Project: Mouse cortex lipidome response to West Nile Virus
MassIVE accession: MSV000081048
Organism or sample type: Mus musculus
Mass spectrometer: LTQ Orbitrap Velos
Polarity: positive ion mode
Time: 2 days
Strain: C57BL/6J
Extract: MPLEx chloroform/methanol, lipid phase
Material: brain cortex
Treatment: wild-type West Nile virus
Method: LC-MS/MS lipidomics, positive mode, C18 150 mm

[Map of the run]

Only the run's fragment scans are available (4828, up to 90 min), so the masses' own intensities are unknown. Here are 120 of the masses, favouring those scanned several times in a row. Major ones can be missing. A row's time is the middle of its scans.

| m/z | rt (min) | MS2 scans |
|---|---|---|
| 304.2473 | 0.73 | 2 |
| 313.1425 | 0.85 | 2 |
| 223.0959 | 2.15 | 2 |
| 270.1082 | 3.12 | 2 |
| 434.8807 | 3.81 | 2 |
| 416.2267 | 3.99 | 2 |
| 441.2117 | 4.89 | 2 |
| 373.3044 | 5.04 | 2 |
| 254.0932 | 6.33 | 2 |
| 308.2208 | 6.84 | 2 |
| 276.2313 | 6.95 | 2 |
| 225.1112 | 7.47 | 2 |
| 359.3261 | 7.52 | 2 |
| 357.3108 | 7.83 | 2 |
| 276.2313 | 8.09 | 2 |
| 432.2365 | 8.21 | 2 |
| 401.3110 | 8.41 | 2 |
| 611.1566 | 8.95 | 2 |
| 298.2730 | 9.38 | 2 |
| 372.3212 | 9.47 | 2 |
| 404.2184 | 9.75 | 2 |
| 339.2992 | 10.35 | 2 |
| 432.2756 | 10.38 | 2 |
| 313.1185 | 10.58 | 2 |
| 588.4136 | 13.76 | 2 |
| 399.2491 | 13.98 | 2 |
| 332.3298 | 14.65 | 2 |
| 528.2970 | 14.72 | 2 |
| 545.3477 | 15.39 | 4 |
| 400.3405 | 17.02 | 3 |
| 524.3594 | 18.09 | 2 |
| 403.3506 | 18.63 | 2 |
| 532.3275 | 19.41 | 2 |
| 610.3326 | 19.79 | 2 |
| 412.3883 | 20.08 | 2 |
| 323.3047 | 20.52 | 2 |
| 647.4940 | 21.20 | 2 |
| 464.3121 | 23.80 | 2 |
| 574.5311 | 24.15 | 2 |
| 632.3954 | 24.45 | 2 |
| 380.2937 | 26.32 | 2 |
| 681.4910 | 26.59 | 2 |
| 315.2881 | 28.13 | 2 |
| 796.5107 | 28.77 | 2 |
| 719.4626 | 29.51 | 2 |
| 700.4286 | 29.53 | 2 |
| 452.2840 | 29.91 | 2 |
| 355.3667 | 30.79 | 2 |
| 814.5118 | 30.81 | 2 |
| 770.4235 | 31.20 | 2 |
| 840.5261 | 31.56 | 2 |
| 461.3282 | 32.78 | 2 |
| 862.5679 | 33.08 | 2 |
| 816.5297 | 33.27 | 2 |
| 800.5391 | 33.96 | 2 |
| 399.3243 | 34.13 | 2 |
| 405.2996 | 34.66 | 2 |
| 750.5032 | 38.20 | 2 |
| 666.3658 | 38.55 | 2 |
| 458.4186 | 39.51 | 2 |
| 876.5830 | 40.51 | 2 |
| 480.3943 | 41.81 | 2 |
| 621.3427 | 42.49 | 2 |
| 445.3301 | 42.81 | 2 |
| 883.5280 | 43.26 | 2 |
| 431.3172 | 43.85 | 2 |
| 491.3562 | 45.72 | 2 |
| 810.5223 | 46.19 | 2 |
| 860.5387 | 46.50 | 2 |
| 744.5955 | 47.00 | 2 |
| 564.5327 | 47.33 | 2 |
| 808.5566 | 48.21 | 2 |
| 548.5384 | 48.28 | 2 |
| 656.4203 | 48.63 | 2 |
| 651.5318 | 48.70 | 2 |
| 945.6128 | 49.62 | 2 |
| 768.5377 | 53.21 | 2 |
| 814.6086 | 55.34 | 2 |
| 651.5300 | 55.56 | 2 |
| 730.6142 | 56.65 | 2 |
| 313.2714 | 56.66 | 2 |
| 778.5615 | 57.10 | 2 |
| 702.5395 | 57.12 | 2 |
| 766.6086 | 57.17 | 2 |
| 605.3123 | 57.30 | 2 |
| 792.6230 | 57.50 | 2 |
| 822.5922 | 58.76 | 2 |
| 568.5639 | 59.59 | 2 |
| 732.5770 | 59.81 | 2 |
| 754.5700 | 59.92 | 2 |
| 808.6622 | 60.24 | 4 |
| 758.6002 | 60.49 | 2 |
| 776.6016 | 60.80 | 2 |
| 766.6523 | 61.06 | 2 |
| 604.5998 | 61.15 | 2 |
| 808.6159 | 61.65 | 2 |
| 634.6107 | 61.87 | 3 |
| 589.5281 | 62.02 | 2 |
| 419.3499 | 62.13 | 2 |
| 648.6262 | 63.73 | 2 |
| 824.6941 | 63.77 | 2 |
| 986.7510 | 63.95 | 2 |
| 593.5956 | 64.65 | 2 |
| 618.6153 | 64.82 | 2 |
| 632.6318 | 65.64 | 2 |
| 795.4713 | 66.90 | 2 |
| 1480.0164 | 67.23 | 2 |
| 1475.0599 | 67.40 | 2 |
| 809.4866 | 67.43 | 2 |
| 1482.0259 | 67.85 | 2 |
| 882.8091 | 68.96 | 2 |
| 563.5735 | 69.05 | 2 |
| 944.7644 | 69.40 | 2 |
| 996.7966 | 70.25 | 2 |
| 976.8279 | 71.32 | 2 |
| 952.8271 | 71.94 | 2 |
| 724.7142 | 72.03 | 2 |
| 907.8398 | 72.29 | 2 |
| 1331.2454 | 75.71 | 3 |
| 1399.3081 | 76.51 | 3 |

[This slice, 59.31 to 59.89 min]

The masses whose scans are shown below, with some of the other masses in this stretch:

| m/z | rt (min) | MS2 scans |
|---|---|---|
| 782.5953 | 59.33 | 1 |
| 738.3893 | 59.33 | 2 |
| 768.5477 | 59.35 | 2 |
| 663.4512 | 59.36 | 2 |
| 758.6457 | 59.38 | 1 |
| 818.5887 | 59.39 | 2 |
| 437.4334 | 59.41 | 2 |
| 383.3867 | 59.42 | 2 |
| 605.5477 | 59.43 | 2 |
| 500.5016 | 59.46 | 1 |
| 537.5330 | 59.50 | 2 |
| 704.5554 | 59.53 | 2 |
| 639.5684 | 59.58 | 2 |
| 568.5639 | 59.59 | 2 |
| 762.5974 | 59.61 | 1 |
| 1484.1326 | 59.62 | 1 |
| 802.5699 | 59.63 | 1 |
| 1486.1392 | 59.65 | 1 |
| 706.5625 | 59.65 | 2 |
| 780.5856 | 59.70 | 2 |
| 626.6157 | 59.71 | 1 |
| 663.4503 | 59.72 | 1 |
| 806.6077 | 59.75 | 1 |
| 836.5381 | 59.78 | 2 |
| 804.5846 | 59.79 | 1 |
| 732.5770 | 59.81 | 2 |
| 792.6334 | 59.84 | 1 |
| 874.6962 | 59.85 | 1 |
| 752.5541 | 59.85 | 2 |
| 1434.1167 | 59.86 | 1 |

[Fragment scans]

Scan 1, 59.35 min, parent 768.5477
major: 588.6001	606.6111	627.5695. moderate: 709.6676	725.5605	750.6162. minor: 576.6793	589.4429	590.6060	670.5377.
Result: The ion is C41H80NNaO8P+. This scan alone may not settle the call.

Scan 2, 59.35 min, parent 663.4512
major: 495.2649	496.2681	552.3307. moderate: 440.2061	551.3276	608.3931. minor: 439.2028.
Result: [M+H]+ of C42H63O4P, probably Tris(2,4-di-tert-butylphenyl)phosphate, CC(C)(C)c1ccc(OP(=O)(Oc2ccc(C(C)(C)C)cc2C(C)(C)C)Oc2ccc(C(C)(C)C)cc2C(C)(C)C)c(C(C)(C)C)c1. Some main peaks are unassigned, so the spectrum may be mixed.

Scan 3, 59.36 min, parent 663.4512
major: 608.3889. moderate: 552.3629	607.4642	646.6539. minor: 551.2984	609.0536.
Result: The ion is C42H64O4P+. This scan alone may not settle the call. Some main peaks are unassigned, so the spectrum may be mixed.

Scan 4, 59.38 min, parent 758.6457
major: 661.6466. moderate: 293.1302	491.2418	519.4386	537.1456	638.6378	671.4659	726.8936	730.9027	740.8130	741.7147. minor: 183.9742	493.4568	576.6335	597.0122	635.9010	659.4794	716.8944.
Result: The ion is C44H88NO8+. This scan alone may not settle the call. Some main peaks are unassigned, so the spectrum may be mixed.

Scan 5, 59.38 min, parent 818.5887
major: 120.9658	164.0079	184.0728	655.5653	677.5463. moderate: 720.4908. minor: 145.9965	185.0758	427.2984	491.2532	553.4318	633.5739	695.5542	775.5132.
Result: Tentatively the lipid PS 38:1 (C44H84NO10P, [M+H]+). This scan alone may not settle the call.
Peak assignments:
  184.0728 = C5H15NO4P+
  655.5653 = C43H75O4+
  677.5463 = C38H78O7P+

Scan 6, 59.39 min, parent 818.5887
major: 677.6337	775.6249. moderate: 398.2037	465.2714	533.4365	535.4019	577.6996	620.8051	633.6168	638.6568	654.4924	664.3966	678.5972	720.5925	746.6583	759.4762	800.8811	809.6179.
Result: Ion formula probably C44H85NO10P+. This scan alone may not settle the call.

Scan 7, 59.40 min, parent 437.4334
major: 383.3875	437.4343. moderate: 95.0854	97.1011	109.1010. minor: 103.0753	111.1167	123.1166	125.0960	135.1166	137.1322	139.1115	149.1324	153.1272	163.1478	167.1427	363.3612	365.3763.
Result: Ion formula probably C29H57O2+. Another ion of the same compound would help confirm this.
Peak assignments:
  95.0854 = C7H11+
  97.1011 = C7H13+
  103.0753 = C5H11O2+
  109.1010 = C8H13+
  111.1167 = C8H15+
  123.1166 = C9H15+
  125.0960 = C8H13O+
  135.1166 = C10H15+
  137.1322 = C10H17+
  139.1115 = C9H15O+
  149.1324 = C11H17+
  153.1272 = C10H17O+
  163.1478 = C12H19+
  167.1427 = C11H19O+
  363.3612 = C25H47O+ (C4H10O lost)
  365.3763 = C25H49O+ (C4H8O lost)
  383.3875 = C25H51O2+ (C4H6 lost)
  437.4343 = C29H57O2+ (precursor)

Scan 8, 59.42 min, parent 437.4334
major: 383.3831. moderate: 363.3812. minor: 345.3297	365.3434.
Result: Ion formula probably C29H57O2+. Another ion of the same compound would help confirm this. Some main peaks are unassigned, so the spectrum may be mixed.

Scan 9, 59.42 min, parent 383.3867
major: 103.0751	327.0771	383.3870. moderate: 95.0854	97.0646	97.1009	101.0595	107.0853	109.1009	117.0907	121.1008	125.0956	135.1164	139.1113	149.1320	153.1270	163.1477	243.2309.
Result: Ion C25H51O2+, likely [M+H]+ of C25H50O2; structure open. Likely class: Fatty Acyls.
Chance of each structure for C25H50O2 [M+H]+:
  0.38 Methyl tetracosanoate, CCCCCCCCCCCCCCCCCCCCCCCC(=O)OC
  0.62 none of these
Peak assignments:
  95.0854 = C7H11+
  97.0646 = C6H9O+
  97.1009 = C7H13+
  101.0595 = C5H9O2+
  103.0751 = C5H11O2+
  107.0853 = C8H11+
  109.1009 = C8H13+
  117.0907 = C6H13O2+
  121.1008 = C9H13+
  125.0956 = C8H13O+
  135.1164 = C10H15+
  139.1113 = C9H15O+
  149.1320 = C11H17+
  153.1270 = C10H17O+
  163.1477 = C12H19+
  243.2309 = C15H31O2+
  383.3870 = C25H51O2+ (precursor)

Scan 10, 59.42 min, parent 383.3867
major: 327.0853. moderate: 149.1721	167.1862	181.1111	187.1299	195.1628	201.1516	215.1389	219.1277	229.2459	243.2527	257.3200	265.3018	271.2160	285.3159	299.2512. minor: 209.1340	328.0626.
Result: Ion formula probably C25H51O2+. Some main peaks are unassigned, so the spectrum may be mixed.

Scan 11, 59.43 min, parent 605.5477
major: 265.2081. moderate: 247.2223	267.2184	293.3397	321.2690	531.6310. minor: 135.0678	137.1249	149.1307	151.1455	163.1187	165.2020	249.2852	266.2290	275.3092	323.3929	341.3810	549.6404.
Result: Ion formula probably C39H73O4+.

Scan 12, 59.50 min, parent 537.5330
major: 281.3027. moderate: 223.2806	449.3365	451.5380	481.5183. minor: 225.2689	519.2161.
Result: The ion is C34H69N2O2+. This scan alone may not settle the call.

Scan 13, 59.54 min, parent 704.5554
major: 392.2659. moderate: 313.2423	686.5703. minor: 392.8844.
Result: The ion is C39H79NO7P+. This scan alone may not settle the call.

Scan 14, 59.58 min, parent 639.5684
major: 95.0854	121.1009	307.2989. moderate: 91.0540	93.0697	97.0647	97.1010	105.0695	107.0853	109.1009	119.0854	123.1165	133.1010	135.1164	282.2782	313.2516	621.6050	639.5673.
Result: Ion formula probably C43H75O3+.
Peak assignments:
  91.0540 = C7H7+
  93.0697 = C7H9+
  95.0854 = C7H11+
  97.0647 = C6H9O+
  97.1010 = C7H13+
  105.0695 = C8H9+
  107.0853 = C8H11+
  109.1009 = C8H13+
  119.0854 = C9H11+
  121.1009 = C9H13+
  123.1165 = C9H15+
  133.1010 = C10H13+
  135.1164 = C10H15+
  307.2989 = C21H39O+
  313.2516 = C22H33O+
  639.5673 = C43H75O3+ (precursor)

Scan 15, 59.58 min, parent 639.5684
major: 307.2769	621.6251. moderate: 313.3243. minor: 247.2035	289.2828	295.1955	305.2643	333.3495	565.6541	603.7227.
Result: Ion formula probably C43H75O3+. This scan alone may not settle the call. Some main peaks are unassigned, so the spectrum may be mixed.

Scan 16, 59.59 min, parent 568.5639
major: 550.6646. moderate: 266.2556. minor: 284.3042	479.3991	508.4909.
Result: Ion formula probably C36H74NO3+. This scan alone may not settle the call. Some main peaks are unassigned, so the spectrum may be mixed.

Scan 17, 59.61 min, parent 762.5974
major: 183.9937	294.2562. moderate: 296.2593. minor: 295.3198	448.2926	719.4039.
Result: Ion formula probably C42H85NO8P+.

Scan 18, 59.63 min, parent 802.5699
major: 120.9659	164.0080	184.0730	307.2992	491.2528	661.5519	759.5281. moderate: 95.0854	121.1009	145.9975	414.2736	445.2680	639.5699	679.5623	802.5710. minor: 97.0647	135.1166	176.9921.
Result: Ion formula probably C45H82NNaO7P+. Likely class: Glycerophospholipids.
Peak assignments:
  95.0854 = C7H11+
  97.0647 = C6H9O+
  121.1009 = C9H13+
  135.1166 = C10H15+
  145.9975 = C2H6NNaO3P+
  164.0080 = C2H8NNaO4P+
  176.9921 = C3H7NaO5P+
  307.2992 = C21H39O+
  414.2736 = C20H42NNaO4P+
  445.2680 = C21H43NaO6P+
  491.2528 = C25H41NaO6P+
  759.5281 = C43H77NaO7P+ (C2H5N lost)
  802.5710 = C45H82NNaO7P+ (precursor)

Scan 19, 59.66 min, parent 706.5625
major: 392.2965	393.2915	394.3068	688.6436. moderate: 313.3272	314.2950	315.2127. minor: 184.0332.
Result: Ion formula probably C39H79NO7P+. The selected precursor is its M+2 isotope peak.

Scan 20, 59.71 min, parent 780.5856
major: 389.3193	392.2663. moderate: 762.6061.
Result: Ion formula probably C45H83NO7P+. Likely class: Glycerophospholipids. This scan alone may not settle the call.
Peak assignments:
  389.3193 = C29H41+

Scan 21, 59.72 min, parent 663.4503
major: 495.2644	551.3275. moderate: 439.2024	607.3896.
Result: [M+H]+ of C42H63O4P, probably Tris(2,4-di-tert-butylphenyl)phosphate, CC(C)(C)c1ccc(OP(=O)(Oc2ccc(C(C)(C)C)cc2C(C)(C)C)Oc2ccc(C(C)(C)C)cc2C(C)(C)C)c(C(C)(C)C)c1. Likely class: Organic phosphoric acids and derivatives.
Chance of each structure for C42H63O4P [M+H]+:
  0.80 Tris(2,4-di-tert-butylphenyl)phosphate, CC(C)(C)c1ccc(OP(=O)(Oc2ccc(C(C)(C)C)cc2C(C)(C)C)Oc2ccc(C(C)(C)C)cc2C(C)(C)C)c(C(C)(C)C)c1
  0.04 tris(3,5-ditert-butylphenyl) phosphate, CC(C)(C)c1cc(OP(=O)(Oc2cc(C(C)(C)C)cc(C(C)(C)C)c2)Oc2cc(C(C)(C)C)cc(C(C)(C)C)c2)cc(C(C)(C)C)c1
  0.16 none of these
Peak assignments:
  439.2024 = C26H32O4P+
  495.2644 = C30H40O4P+
  551.3275 = C34H48O4P+
  607.3896 = C38H56O4P+ (C4H8 lost)

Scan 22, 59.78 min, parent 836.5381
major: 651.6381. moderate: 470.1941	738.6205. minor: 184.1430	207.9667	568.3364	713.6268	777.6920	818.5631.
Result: The ion is C46H79NO10P+. This scan alone may not settle the call.

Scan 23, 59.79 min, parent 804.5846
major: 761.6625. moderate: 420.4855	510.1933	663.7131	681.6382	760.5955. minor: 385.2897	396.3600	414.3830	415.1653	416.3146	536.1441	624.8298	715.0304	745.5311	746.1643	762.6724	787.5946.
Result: Ion formula probably C47H83NO7P+. This scan alone may not settle the call. Some main peaks are unassigned, so the spectrum may be mixed.

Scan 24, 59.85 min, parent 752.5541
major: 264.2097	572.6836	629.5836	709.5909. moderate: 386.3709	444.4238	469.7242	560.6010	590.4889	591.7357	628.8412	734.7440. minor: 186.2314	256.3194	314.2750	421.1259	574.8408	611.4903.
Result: Ion formula probably C43H79NO7P+. This scan alone may not settle the call.

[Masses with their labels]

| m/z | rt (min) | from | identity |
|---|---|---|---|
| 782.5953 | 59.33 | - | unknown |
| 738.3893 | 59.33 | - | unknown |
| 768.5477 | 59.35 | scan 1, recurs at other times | probably C41H80NNaO8P+ (perhaps background, or a peak's tail) |
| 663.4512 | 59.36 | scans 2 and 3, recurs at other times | likely Tris(2,4-di-tert-butylphenyl)phosphate, C42H63O4P [M+H]+ (the spectrum may be mixed), usually a lab contaminant (perhaps background, or a peak's tail) |
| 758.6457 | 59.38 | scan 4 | probably C44H88NO8+ (the spectrum may be mixed) |
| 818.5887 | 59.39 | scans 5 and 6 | tentatively PS 38:1, C44H84NO10P [M+H]+ |
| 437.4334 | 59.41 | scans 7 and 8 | tentatively C29H57O2+ |
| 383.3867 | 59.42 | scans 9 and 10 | probably C25H50O2 [M+H]+ |
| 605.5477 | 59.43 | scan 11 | tentatively C39H73O4+ |
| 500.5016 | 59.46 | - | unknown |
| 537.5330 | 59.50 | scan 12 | probably C34H69N2O2+ |
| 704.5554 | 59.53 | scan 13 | probably C39H79NO7P+ |
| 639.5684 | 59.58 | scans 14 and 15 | tentatively C43H75O3+ |
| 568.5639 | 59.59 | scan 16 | tentatively C36H74NO3+ (the spectrum may be mixed) |
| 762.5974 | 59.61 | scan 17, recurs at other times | tentatively C42H85NO8P+ (perhaps background, or a peak's tail) |
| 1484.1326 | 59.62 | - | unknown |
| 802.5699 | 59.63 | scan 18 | tentatively C45H82NNaO7P+ |
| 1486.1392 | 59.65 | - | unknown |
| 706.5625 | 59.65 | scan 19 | perhaps an isotope peak of C39H79NO7P+ |
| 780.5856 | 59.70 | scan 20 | tentatively C45H83NO7P+ |
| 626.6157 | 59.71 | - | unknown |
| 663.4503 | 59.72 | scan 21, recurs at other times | likely Tris(2,4-di-tert-butylphenyl)phosphate, C42H63O4P [M+H]+, usually a lab contaminant (perhaps background, or a peak's tail) |
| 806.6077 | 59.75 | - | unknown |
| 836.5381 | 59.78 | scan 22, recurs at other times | probably C46H79NO10P+ (perhaps background, or a peak's tail) |
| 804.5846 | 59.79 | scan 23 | tentatively C47H83NO7P+ (the spectrum may be mixed) |
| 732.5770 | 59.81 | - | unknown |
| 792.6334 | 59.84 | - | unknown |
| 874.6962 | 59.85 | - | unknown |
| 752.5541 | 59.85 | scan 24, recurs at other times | tentatively C43H79NO7P+ (perhaps background, or a peak's tail) |
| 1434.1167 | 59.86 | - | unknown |